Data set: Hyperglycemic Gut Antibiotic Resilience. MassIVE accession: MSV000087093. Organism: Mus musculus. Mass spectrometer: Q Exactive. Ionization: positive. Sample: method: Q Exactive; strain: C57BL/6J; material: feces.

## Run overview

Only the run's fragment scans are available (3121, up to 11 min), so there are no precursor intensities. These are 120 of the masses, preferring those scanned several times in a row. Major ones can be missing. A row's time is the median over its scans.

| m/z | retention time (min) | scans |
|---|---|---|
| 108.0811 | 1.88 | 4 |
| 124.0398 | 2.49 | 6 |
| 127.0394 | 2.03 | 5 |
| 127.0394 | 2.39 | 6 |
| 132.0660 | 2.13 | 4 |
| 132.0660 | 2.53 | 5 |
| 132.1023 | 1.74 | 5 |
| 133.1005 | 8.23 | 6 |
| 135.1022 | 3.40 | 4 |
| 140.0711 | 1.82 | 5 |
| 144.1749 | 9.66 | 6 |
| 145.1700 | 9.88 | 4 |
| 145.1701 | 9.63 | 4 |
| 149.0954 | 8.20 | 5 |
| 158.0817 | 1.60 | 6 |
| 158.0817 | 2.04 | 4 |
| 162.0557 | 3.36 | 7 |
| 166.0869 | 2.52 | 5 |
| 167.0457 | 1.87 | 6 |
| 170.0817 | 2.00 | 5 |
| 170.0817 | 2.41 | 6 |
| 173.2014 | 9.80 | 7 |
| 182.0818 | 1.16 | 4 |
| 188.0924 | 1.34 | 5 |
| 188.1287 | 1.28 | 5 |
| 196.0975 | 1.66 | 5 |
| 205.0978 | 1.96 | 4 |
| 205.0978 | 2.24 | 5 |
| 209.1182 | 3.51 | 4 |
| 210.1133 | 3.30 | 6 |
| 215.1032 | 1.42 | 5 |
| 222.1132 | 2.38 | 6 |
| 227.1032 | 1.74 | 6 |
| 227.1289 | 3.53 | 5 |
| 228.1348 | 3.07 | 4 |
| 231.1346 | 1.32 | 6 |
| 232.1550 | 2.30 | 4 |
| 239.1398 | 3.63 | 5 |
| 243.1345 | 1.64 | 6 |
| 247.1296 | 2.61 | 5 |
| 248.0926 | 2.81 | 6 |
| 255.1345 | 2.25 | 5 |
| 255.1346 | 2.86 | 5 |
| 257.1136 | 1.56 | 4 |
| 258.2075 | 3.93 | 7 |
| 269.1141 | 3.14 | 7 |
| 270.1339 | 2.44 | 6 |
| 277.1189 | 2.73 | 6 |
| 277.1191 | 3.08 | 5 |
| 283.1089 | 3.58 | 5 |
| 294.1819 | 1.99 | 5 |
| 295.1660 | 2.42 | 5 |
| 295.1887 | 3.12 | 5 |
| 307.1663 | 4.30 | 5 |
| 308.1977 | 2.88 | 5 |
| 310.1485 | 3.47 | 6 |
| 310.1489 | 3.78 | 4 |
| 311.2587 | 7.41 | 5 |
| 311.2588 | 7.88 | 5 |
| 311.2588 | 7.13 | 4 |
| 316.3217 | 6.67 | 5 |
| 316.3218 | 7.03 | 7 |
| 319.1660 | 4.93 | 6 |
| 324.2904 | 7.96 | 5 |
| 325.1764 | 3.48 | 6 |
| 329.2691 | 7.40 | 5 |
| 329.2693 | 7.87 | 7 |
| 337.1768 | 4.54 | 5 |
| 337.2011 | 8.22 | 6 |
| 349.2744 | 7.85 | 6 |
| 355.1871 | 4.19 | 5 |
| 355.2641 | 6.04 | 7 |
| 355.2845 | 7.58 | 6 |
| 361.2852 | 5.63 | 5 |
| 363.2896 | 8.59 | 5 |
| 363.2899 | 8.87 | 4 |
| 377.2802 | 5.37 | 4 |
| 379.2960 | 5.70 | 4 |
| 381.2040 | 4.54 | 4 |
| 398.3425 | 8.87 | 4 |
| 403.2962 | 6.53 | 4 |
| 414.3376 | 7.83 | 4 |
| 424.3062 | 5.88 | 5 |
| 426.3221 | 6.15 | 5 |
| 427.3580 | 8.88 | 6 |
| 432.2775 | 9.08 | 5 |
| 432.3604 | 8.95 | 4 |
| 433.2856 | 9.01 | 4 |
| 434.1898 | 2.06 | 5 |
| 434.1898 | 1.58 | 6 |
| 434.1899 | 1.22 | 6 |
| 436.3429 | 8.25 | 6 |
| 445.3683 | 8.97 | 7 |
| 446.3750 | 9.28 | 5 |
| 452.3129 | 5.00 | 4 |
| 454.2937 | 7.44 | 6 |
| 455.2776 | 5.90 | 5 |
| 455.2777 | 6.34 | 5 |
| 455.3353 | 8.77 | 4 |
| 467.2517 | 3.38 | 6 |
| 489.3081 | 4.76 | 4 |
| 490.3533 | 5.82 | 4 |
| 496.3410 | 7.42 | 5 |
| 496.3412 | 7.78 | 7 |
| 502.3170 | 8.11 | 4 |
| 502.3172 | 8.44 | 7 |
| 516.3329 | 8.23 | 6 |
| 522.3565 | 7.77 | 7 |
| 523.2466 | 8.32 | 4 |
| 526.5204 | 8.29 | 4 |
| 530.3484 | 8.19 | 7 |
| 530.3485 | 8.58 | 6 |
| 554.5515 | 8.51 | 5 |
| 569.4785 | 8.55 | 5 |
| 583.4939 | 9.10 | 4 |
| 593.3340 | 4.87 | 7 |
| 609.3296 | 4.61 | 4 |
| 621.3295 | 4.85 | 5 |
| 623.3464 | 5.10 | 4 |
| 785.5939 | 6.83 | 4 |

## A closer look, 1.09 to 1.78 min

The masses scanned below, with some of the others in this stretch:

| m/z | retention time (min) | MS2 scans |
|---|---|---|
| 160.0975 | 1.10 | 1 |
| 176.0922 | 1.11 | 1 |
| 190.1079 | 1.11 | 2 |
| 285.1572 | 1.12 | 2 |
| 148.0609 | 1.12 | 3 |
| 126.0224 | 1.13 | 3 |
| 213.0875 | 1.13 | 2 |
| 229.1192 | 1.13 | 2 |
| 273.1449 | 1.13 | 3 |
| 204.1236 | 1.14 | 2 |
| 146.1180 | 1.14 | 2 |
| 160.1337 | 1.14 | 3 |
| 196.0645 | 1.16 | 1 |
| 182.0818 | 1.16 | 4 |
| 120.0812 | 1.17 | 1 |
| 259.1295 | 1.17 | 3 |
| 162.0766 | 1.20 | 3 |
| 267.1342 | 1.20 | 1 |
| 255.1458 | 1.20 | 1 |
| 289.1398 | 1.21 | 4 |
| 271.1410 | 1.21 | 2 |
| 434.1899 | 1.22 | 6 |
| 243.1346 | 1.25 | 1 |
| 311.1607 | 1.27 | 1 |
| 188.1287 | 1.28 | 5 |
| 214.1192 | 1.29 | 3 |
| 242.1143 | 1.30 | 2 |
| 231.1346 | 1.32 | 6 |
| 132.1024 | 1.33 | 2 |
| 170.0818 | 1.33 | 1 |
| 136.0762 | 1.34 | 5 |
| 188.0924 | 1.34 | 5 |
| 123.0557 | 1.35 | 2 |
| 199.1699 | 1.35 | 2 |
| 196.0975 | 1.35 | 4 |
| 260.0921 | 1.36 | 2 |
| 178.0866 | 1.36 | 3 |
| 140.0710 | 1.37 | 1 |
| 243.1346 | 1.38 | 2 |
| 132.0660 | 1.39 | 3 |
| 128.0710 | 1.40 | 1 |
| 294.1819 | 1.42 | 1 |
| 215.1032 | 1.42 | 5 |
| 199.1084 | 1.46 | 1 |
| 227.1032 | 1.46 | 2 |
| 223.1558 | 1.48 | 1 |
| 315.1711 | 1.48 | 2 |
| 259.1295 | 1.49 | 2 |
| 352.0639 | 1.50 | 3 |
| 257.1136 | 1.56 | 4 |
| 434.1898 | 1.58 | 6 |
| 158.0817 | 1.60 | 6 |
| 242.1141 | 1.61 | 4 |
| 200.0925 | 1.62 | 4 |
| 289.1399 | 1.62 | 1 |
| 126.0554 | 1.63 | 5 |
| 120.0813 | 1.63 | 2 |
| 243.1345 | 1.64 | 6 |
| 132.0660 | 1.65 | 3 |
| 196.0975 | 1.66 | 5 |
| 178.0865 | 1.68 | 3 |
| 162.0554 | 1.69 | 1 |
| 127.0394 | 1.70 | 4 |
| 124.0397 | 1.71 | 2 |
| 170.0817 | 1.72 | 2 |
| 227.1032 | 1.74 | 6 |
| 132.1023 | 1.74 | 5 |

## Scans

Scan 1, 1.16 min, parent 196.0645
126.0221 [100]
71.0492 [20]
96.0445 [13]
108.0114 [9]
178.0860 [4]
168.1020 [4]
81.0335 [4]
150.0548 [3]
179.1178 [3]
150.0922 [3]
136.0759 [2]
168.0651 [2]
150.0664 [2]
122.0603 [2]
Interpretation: Ion C6H14NO4S+, likely [M+H]+ of C6H13NO4S; structure open. (p = 0.94).
Chance of each structure for C6H13NO4S [M+H]+: 2-(butanoylamino)ethanesulfonic acid, CCCC(=O)NCCS(=O)(=O)O (in silico) (0.21) | none of these (0.79)
Peak assignments: 126.0221 C2H8NO3S+ | 108.0114 C2H6NO2S+ | 96.0445 C5H6NO+ | 71.0492 C4H7O+

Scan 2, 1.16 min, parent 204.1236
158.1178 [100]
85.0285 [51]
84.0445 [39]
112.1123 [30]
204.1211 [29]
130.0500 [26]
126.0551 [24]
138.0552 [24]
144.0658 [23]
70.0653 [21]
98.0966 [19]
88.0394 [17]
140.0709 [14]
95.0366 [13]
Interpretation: Composition C9H18NO4+; not identified further. (p = 1.00). Likely class: Carboxylic acids and derivatives.
Peak assignments: 204.1211 precursor | 158.1178 C8H16NO2+ | 144.0658 C6H10NO3+ | 140.0709 C7H10NO2+ | 138.0552 C7H8NO2+ | 130.0500 C5H8NO3+ | 126.0551 C6H8NO2+ | 112.1123 C7H14N+ | 98.0966 C6H12N+ | 95.0366 C5H5NO+• | 88.0394 C3H6NO2+ | 85.0285 C4H5O2+ | 84.0445 C4H6NO+ | 70.0653 C4H8N+

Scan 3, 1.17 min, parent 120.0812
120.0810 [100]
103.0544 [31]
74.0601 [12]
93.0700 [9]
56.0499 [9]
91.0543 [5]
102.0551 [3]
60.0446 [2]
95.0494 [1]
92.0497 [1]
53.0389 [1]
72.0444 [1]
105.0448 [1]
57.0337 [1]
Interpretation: Composition C8H10N+; not identified further. (p = 1.00).
Peak assignments: 120.0810 precursor | 103.0544 C8H7+ | 93.0700 C7H9+ | 91.0543 C7H7+ | 56.0499 C3H6N+

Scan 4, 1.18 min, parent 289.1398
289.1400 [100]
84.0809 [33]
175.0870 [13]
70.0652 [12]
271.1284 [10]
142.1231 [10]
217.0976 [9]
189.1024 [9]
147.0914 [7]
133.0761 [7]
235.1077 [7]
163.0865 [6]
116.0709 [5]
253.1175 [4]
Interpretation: Ion C12H21N2O6+, likely [M+H]+ of C12H20N2O6; structure open. (p = 0.98).
Peak assignments: 289.1400 precursor | 271.1284 C12H19N2O5+ | 235.1077 C12H15N2O3+ | 217.0976 C12H13N2O2+ | 189.1024 C11H13N2O+ | 175.0870 C10H11N2O+ | 163.0865 C9H11N2O+ | 147.0914 C9H11N2+ | 142.1231 C8H16NO+ | 133.0761 C8H9N2+ | 116.0709 C5H10NO2+ | 84.0809 C5H10N+ | 70.0652 C4H8N+

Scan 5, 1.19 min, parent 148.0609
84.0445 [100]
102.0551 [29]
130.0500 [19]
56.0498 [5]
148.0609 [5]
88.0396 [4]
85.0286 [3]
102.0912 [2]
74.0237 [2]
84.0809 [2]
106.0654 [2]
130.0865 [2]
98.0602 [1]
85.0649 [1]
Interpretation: glutamic acid, C5H9NO4, [M+H]+, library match (level 2). SMILES C(=O)(O)C(N)CCC(=O)O.
Peak assignments: 148.0609 precursor | 130.0500 C5H8NO3+ | 102.0551 C4H8NO2+ | 85.0286 C4H5O2+ | 84.0445 C4H6NO+ | 56.0498 C3H6N+

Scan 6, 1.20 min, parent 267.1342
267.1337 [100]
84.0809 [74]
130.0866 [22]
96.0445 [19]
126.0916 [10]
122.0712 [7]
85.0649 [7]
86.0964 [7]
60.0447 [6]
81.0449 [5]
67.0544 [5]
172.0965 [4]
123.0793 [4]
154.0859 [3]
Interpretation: Ion C13H19N2O4+, likely [M+H]+ of C13H18N2O4; structure open. (p = 0.71).
Chance of each structure for C13H18N2O4 [M+H]+: CC(=O)NC(CCCCn1ccc(=O)cc1)C(=O)O (in silico) (0.12) | CC(=O)NC(CCCC[n+]1cccc(O)c1)C(=O)[O-] (in silico) (0.03) | none of these (0.85)
Peak assignments: 267.1337 precursor | 172.0965 C8H14NO3+ | 154.0859 C8H12NO2+ | 130.0866 C6H12NO2+ | 126.0916 C7H12NO+ | 96.0445 C5H6NO+ | 86.0964 C5H12N+ | 85.0649 C5H9O+ | 84.0809 C5H10N+ | 81.0449 C4H5N2+ | 67.0544 C5H7+ | 60.0447 C2H6NO+

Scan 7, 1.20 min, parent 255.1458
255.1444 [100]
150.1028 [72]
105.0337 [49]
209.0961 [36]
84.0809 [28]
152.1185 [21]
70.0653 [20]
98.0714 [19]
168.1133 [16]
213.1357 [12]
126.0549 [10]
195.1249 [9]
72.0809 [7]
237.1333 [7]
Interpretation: Ion C11H19N4O3+, likely [M+H]+ of C11H18N4O3; structure open. (p = 0.96).
Chance of each structure for C11H18N4O3 [M+H]+: CC(=O)NC(CCCNc1ncc(C)[nH]1)C(=O)O (in silico) (0.06) | CC(=O)NC(CCCNc1nccn1C)C(=O)O (in silico) (0.05) | none of these (0.89)
Peak assignments: 255.1444 precursor | 213.1357 C9H17N4O2+ | 195.1249 C9H15N4O+ | 168.1133 C8H14N3O+ | 152.1185 C8H14N3+ | 150.1028 C8H12N3+ | 126.0549 C6H8NO2+ | 105.0337 C7H5O+ | 98.0714 C4H8N3+ | 84.0809 C5H10N+ | 72.0809 C4H10N+ | 70.0653 C4H8N+

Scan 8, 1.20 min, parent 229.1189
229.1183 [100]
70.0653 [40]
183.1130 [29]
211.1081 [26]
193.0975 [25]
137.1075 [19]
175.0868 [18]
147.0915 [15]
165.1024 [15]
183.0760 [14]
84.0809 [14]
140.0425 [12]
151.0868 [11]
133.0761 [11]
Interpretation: Composition C10H17N2O4+; not identified further. (p = 1.00).
Peak assignments: 229.1183 precursor | 211.1081 C10H15N2O3+ | 193.0975 C10H13N2O2+ | 183.1130 C9H15N2O2+ | 183.0760 C8H11N2O3+ | 175.0868 C10H11N2O+ | 165.1024 C9H13N2O+ | 151.0868 C8H11N2O+ | 147.0915 C9H11N2+ | 137.1075 C8H13N2+ | 133.0761 C8H9N2+ | 84.0809 C5H10N+ | 70.0653 C4H8N+

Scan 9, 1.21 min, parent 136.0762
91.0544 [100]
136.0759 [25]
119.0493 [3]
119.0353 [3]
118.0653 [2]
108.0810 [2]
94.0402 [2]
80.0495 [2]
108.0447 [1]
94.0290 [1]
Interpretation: Composition C8H10NO+; not identified further. (p = 1.00). Likely class: Benzene and substituted derivatives. Possibly formed in the source.
Peak assignments: 136.0759 precursor | 91.0544 C7H7+

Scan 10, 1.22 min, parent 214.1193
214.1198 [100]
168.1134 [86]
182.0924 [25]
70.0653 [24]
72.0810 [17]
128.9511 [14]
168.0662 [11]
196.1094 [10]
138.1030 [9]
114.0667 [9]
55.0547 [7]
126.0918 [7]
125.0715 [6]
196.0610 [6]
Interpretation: Composition C9H16N3O3+; not identified further. (p = 0.99). Likely class: Carboxylic acids and derivatives.
Peak assignments: 214.1198 precursor | 182.0924 C8H12N3O2+ | 168.1134 C8H14N3O+ | 168.0662 C8H10NO3+ | 138.1030 C7H12N3+ | 126.0918 C7H12NO+ | 125.0715 C6H9N2O+ | 114.0667 C4H8N3O+ | 72.0810 C4H10N+ | 70.0653 C4H8N+ | 55.0547 C4H7+

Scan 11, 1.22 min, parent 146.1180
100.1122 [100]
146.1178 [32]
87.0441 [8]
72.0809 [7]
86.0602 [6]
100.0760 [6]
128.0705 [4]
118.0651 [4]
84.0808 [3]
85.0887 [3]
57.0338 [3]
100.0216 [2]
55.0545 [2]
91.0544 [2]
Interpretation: Composition C7H16NO2+; not identified further. (p = 1.00).
Peak assignments: 146.1178 precursor | 100.1122 C6H14N+ | 100.0760 C5H10NO+ | 87.0441 C4H7O2+ | 86.0602 C4H8NO+ | 72.0809 C4H10N+

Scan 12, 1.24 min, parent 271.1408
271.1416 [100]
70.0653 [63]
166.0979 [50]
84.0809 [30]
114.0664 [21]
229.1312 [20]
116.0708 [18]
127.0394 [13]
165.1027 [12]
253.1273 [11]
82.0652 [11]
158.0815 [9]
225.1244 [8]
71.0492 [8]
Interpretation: Ion C11H19N4O4+, likely [M+H]+ of C11H18N4O4; structure open. (p = 0.97).
Chance of each structure for C11H18N4O4 [M+H]+: CC(=O)NC(CCCN=C1NC(=O)C(C)N1)C(=O)O (in silico) (0.19) | none of these (0.81)
Peak assignments: 271.1416 precursor | 166.0979 C8H12N3O+ | 165.1027 C9H13N2O+ | 158.0815 C7H12NO3+ | 127.0394 C6H7O3+ | 116.0708 C5H10NO2+ | 114.0664 C4H8N3O+ | 84.0809 C5H10N+ | 82.0652 C5H8N+ | 71.0492 C4H7O+ | 70.0653 C4H8N+

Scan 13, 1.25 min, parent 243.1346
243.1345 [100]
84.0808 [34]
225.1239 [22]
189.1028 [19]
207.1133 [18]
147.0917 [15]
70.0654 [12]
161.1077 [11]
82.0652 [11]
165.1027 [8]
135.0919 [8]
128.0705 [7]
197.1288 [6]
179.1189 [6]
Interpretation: Ion C11H19N2O4+, likely [M+H]+ of C11H18N2O4; structure open. (p = 0.94).
Peak assignments: 243.1345 precursor | 225.1239 C11H17N2O3+ | 207.1133 C11H15N2O2+ | 197.1288 C10H17N2O2+ | 189.1028 C11H13N2O+ | 179.1189 C10H15N2O+ | 165.1027 C9H13N2O+ | 161.1077 C10H13N2+ | 147.0917 C9H11N2+ | 135.0919 C8H11N2+ | 128.0705 C6H10NO2+ | 84.0808 C5H10N+ | 82.0652 C5H8N+ | 70.0654 C4H8N+

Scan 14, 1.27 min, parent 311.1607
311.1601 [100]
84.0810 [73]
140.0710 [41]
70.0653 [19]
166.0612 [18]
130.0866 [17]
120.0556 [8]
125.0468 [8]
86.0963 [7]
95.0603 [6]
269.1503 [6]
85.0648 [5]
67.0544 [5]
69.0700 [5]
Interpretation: Composition C15H23N2O5+; not identified further. Another ion of the same compound would help confirm this. (p = 0.93).
Peak assignments: 311.1601 precursor | 269.1503 C13H21N2O4+ | 140.0710 C7H10NO2+ | 130.0866 C6H12NO2+ | 125.0468 C6H7NO2+• | 95.0603 C5H7N2+ | 86.0963 C5H12N+ | 85.0648 C5H9O+ | 84.0810 C5H10N+ | 70.0653 C4H8N+ | 69.0700 C5H9+ | 67.0544 C5H7+

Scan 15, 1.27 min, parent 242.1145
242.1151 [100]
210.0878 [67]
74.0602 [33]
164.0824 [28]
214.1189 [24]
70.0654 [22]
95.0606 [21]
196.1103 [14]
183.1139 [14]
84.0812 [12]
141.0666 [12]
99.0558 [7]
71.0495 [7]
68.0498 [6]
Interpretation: Ion C10H16N3O4+, likely [M+H]+ of C10H15N3O4; structure open. (p = 0.91).
Chance of each structure for C10H15N3O4 [M+H]+: 2-imino-3-methylene-5-(carboxy-threoninyl)pyrrolidine, C=C1CC(C(=O)NC(C(=O)O)C(C)O)NC1=N (0.10) | none of these (0.90)
Peak assignments: 242.1151 precursor | 214.1189 C9H16N3O3+ | 210.0878 C9H12N3O3+ | 183.1139 C9H15N2O2+ | 164.0824 C8H10N3O+ | 141.0666 C6H9N2O2+ | 99.0558 C4H7N2O+ | 95.0606 C5H7N2+ | 84.0812 C5H10N+ | 74.0602 C3H8NO+ | 71.0495 C4H7O+ | 70.0654 C4H8N+ | 68.0498 C4H6N+

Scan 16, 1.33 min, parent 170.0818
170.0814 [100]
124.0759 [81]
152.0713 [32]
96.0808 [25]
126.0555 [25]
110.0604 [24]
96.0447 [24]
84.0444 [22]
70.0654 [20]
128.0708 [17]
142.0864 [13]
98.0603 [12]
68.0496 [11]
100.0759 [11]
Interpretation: Composition C8H12NO3+; not identified further. (p = 1.00).
Peak assignments: 170.0814 precursor | 152.0713 C8H10NO2+ | 142.0864 C7H12NO2+ | 128.0708 C6H10NO2+ | 126.0555 C6H8NO2+ | 124.0759 C7H10NO+ | 110.0604 C6H8NO+ | 100.0759 C5H10NO+ | 98.0603 C5H8NO+ | 96.0808 C6H10N+ | 96.0447 C5H6NO+ | 84.0444 C4H6NO+ | 70.0654 C4H8N+ | 68.0496 C4H6N+

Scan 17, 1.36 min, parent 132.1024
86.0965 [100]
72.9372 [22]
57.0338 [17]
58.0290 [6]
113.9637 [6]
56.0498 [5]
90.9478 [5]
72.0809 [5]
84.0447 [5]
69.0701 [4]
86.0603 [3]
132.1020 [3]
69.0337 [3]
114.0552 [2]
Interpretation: Ion C6H14NO2+, likely [M+H]+ of C6H13NO2; structure open. (p = 1.00).
Chance of each structure for C6H13NO2 [M+H]+: Leucine, CC(C)CC(N)C(=O)O (0.17) | Isoleucine, CCC(C)C(N)C(=O)O (0.14) | none of these (0.69)
Peak assignments: 132.1020 precursor | 86.0965 C5H12N+ | 84.0447 C4H6NO+ | 72.0809 C4H10N+ | 58.0290 C2H4NO+ | 57.0338 C3H5O+ | 56.0498 C3H6N+

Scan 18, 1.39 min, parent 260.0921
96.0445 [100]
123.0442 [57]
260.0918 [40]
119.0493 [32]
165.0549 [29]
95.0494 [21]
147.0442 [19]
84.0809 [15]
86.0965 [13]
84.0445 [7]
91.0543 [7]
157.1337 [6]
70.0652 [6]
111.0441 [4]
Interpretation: Ion C14H14NO4+, likely [M]+ of C14H14NO4; structure open. (p = 0.92).
Chance of each structure for C14H14NO4 [M]+: O=C(O)C(Cc1ccc(O)cc1)[n+]1cccc(O)c1 (in silico) (0.22) | none of these (0.78)
Peak assignments: 260.0918 precursor | 165.0549 C9H9O3+ | 147.0442 C9H7O2+ | 123.0442 C7H7O2+ | 119.0493 C8H7O+ | 111.0441 C6H7O2+ | 96.0445 C5H6NO+ | 95.0494 C6H7O+ | 91.0543 C7H7+ | 84.0445 C4H6NO+ | 70.0652 C4H8N+

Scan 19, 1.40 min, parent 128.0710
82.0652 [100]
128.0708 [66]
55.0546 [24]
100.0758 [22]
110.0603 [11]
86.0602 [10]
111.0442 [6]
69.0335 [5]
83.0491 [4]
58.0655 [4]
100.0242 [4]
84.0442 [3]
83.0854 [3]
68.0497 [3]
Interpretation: Composition C6H10NO2+; not identified further. (p = 1.00). Likely class: Carboxylic acids and derivatives.
Peak assignments: 128.0708 precursor | 111.0442 C6H7O2+ | 110.0603 C6H8NO+ | 100.0758 C5H10NO+ | 86.0602 C4H8NO+ | 83.0491 C5H7O+ | 82.0652 C5H8N+ | 69.0335 C4H5O+ | 58.0655 C3H8N+ | 55.0546 C4H7+

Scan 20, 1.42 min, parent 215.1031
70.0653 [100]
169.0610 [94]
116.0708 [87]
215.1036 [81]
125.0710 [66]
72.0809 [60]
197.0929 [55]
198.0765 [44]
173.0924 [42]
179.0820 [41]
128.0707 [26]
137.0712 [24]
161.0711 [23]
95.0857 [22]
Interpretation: Composition C9H15N2O4+; not identified further. (p = 0.98).
Chance of each structure: 4-oxo-4-[(2-oxopiperidin-3-yl)amino]butanoic acid, O=C(O)CCC(=O)NC1CCCNC1=O as [M+H]+ (0.20) | N2-Succinyl-ornithine, NCCCC(NC(=O)CCC(=O)O)C(=O)O as [M+H-H2O]+ (0.04) | 5-amino-2-[[(E)-4-oxobut-2-enoyl]amino]pentanoic acid, NCCCC(NC(=O)C=CC=O)C(=O)O as [M+H]+ (0.03) | none of these (0.73)
Peak assignments: 215.1036 precursor | 198.0765 C9H12NO4+ | 197.0929 C9H13N2O3+ | 179.0820 C9H11N2O2+ | 173.0924 C7H13N2O3+ | 169.0610 C7H9N2O3+ | 161.0711 C9H9N2O+ | 137.0712 C7H9N2O+ | 128.0707 C6H10NO2+ | 125.0710 C6H9N2O+ | 116.0708 C5H10NO2+ | 95.0857 C7H11+ | 72.0809 C4H10N+ | 70.0653 C4H8N+

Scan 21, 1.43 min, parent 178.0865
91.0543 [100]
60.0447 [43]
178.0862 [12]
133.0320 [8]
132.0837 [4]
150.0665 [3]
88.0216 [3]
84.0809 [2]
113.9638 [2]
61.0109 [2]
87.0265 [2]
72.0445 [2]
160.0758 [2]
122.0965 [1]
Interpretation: Composition C10H12NO2+; not identified further. (p = 1.00).
Peak assignments: 178.0862 precursor | 91.0543 C7H7+ | 60.0447 C2H6NO+

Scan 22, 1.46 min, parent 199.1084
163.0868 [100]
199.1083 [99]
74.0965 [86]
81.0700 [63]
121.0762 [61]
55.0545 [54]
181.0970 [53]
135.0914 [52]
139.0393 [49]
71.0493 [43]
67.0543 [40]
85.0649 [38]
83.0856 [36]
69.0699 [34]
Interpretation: Ion C9H15N2O3+, likely [M+H]+ of C9H14N2O3; structure open. (p = 0.91).
Chance of each structure for C9H14N2O3 [M+H]+: 2-Methyl-3-(2',3',4'-trihydroxybutyl)pyrazine, Cc1nccnc1CC(O)C(O)CO (0.28) | 4-(6-methylpyrazin-2-yl)butane-1,2,3-triol, Cc1cncc(CC(O)C(O)CO)n1 (0.12) | none of these (0.60)
Peak assignments: 199.1083 precursor | 181.0970 C9H13N2O2+ | 163.0868 C9H11N2O+ | 139.0393 C7H7O3+ | 135.0914 C8H11N2+ | 121.0762 C7H9N2+ | 85.0649 C5H9O+ | 83.0856 C6H11+ | 81.0700 C6H9+ | 74.0965 C4H12N+ | 71.0493 C4H7O+ | 69.0699 C5H9+ | 67.0543 C5H7+ | 55.0545 C4H7+

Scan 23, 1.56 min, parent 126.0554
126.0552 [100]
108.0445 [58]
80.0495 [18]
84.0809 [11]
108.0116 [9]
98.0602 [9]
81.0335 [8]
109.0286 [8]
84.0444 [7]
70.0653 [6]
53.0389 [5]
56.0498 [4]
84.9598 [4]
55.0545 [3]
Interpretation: Composition C6H8NO2+; not identified further. Possibly formed in the source. (p = 1.00).
Peak assignments: 126.0552 precursor | 109.0286 C6H5O2+ | 108.0445 C6H6NO+ | 98.0602 C5H8NO+ | 84.0444 C4H6NO+ | 81.0335 C5H5O+ | 80.0495 C5H6N+ | 70.0653 C4H8N+ | 56.0498 C3H6N+ | 55.0545 C4H7+ | 53.0389 C4H5+

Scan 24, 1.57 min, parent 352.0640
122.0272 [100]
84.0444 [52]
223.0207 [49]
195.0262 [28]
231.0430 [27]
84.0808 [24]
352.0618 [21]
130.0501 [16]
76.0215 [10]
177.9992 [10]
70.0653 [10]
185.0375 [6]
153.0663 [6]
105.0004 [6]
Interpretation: Composition C11H18N3O6S2+; not identified further. (p = 0.99).
Chance of each structure: NC(CCC(=O)NC(CSSCC(N)C(=O)O)C(=O)O)C(=O)O as [M+H-H2O]+ (0.19) | NC(CCC(=O)NC1CSSCC(C(=O)O)NC1=O)C(=O)O as [M+H]+ (0.08) | none of these (0.73)
Peak assignments: 352.0618 precursor | 231.0430 C8H11N2O4S+ | 223.0207 C6H11N2O3S2+ | 195.0262 C5H11N2O2S2+ | 185.0375 C7H9N2O2S+ | 177.9992 C5H8NO2S2+ | 153.0663 C7H9N2O2+ | 130.0501 C5H8NO3+ | 122.0272 C3H8NO2S+ | 105.0004 C3H5O2S+ | 84.0808 C5H10N+ | 84.0444 C4H6NO+ | 76.0215 C2H6NS+ | 70.0653 C4H8N+

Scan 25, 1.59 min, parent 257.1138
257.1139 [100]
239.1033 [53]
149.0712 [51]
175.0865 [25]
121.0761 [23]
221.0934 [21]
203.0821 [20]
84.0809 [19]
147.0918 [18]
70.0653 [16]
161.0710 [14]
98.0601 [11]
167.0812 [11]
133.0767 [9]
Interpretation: Ion C11H17N2O5+, likely [M+H]+ of C11H16N2O5; structure open. (p = 0.96).
Peak assignments: 257.1139 precursor | 239.1033 C11H15N2O4+ | 221.0934 C11H13N2O3+ | 203.0821 C11H11N2O2+ | 175.0865 C10H11N2O+ | 167.0812 C8H11N2O2+ | 161.0710 C9H9N2O+ | 149.0712 C8H9N2O+ | 147.0918 C9H11N2+ | 133.0767 C8H9N2+ | 121.0761 C7H9N2+ | 98.0601 C5H8NO+ | 84.0809 C5H10N+ | 70.0653 C4H8N+

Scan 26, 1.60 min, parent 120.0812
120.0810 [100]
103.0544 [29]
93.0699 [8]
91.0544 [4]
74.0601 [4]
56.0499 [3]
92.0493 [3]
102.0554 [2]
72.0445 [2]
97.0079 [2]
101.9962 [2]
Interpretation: Composition C8H10N+; not identified further. (p = 1.00).
Peak assignments: 120.0810 precursor | 103.0544 C8H7+ | 93.0699 C7H9+ | 92.0493 C6H6N+ | 91.0544 C7H7+ | 56.0499 C3H6N+

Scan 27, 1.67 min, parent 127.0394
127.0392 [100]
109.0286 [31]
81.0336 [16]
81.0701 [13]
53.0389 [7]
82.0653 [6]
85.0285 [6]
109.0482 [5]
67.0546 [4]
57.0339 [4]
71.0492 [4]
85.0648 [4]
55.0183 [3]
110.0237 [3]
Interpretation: Composition C6H7O3+; not identified further. (p = 1.00).
Peak assignments: 127.0392 precursor | 109.0286 C6H5O2+ | 85.0285 C4H5O2+ | 81.0336 C5H5O+ | 71.0492 C4H7O+ | 57.0339 C3H5O+ | 55.0183 C3H3O+ | 53.0389 C4H5+

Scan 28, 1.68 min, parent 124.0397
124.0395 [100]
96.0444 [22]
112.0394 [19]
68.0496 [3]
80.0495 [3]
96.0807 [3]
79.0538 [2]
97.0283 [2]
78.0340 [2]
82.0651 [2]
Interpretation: Composition C6H6NO2+; not identified further. (p = 1.00).
Peak assignments: 124.0395 precursor | 97.0283 C5H5O2+ | 96.0444 C5H6NO+ | 80.0495 C5H6N+ | 78.0340 C5H4N+ | 68.0496 C4H6N+

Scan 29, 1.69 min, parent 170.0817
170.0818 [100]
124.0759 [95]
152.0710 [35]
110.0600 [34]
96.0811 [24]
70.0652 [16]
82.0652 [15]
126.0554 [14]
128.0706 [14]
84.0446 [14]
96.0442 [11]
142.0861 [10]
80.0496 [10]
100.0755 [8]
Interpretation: Composition C8H12NO3+; not identified further. (p = 1.00).
Peak assignments: 170.0818 precursor | 152.0710 C8H10NO2+ | 142.0861 C7H12NO2+ | 128.0706 C6H10NO2+ | 126.0554 C6H8NO2+ | 124.0759 C7H10NO+ | 110.0600 C6H8NO+ | 100.0755 C5H10NO+ | 96.0811 C6H10N+ | 96.0442 C5H6NO+ | 84.0446 C4H6NO+ | 82.0652 C5H8N+ | 80.0496 C5H6N+ | 70.0652 C4H8N+

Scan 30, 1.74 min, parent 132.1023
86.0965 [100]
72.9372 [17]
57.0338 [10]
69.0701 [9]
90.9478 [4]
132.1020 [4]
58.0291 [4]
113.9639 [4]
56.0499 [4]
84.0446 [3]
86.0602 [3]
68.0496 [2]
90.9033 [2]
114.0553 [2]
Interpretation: Composition C6H14NO2+; not identified further. Possibly formed in the source. (p = 1.00).
Peak assignments: 132.1020 precursor | 86.0965 C5H12N+ | 69.0701 C5H9+ | 58.0291 C2H4NO+ | 57.0338 C3H5O+

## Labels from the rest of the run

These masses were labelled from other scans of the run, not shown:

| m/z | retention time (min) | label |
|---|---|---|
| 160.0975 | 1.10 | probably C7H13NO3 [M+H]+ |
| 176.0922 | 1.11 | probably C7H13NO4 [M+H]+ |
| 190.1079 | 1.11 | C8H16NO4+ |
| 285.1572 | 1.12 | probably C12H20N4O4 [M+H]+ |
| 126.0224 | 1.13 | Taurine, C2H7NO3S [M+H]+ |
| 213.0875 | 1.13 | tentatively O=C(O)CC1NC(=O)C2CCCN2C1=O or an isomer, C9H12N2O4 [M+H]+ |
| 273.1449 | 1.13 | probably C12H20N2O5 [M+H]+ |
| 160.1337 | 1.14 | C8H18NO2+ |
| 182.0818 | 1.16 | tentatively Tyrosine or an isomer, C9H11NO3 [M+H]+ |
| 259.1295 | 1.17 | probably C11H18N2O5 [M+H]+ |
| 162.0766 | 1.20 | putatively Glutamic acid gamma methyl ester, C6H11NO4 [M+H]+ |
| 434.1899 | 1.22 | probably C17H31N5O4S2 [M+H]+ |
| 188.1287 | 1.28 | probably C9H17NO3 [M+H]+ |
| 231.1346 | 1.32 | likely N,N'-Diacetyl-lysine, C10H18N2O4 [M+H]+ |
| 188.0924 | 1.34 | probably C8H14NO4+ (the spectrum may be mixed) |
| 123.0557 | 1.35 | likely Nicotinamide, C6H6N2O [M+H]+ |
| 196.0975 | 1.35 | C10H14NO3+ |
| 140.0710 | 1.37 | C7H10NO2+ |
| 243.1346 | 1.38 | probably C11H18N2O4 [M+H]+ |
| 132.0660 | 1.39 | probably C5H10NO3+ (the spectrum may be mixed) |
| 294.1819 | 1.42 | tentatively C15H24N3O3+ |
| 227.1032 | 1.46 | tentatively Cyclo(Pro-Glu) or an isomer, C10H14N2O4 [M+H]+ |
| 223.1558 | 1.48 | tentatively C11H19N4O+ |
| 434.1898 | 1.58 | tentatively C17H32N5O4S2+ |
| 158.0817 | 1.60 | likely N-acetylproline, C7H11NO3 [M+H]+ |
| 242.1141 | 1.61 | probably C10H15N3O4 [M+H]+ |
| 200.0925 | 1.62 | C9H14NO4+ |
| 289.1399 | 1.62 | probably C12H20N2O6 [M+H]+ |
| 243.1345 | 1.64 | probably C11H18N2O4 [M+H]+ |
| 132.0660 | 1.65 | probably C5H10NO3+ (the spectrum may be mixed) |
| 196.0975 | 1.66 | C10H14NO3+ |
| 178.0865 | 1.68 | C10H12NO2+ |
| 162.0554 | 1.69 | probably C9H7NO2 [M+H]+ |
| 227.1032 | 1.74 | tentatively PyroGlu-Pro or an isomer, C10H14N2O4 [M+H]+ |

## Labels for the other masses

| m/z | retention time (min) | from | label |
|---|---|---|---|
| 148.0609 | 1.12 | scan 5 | putatively glutamic acid, C5H9NO4 [M+H]+ |
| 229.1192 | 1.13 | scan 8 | C10H17N2O4+ |
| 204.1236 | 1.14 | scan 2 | C9H18NO4+ |
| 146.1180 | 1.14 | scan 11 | C7H16NO2+ |
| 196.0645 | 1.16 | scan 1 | probably C6H13NO4S [M+H]+ |
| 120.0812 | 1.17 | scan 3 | C8H10N+ |
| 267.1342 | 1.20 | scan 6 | probably C13H18N2O4 [M+H]+ |
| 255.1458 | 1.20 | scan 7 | probably C11H18N4O3 [M+H]+ |
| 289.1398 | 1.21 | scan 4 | probably C12H20N2O6 [M+H]+ |
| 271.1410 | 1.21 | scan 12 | probably C11H18N4O4 [M+H]+ |
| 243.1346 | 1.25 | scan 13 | probably C11H18N2O4 [M+H]+ |
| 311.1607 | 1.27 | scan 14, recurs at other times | probably C15H23N2O5+ (perhaps background, or a peak's tail) |
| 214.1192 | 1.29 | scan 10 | C9H16N3O3+ |
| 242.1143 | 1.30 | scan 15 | probably C10H15N3O4 [M+H]+ |
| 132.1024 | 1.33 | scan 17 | probably C6H13NO2 [M+H]+ |
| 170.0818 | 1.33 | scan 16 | C8H12NO3+ |
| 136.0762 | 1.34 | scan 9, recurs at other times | C8H10NO+ (perhaps background, or a peak's tail) |
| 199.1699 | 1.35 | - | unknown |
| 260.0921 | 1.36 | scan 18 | probably C14H14NO4 [M]+ |
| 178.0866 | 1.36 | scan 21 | C10H12NO2+ |
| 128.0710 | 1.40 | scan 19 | C6H10NO2+ |
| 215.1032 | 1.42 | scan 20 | C9H15N2O4+ |
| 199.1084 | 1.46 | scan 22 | probably C9H14N2O3 [M+H]+ |
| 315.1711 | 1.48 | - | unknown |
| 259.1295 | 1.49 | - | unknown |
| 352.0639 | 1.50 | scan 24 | C11H18N3O6S2+ |
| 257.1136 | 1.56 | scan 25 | probably C11H16N2O5 [M+H]+ |
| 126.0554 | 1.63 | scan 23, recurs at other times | C6H8NO2+ (perhaps background, or a peak's tail) |
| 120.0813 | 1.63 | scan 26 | C8H10N+ |
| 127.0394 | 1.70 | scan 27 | C6H7O3+ |
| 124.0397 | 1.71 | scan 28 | C6H6NO2+ |
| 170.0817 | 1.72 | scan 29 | C8H12NO3+ |
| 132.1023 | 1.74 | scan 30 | C6H14NO2+ |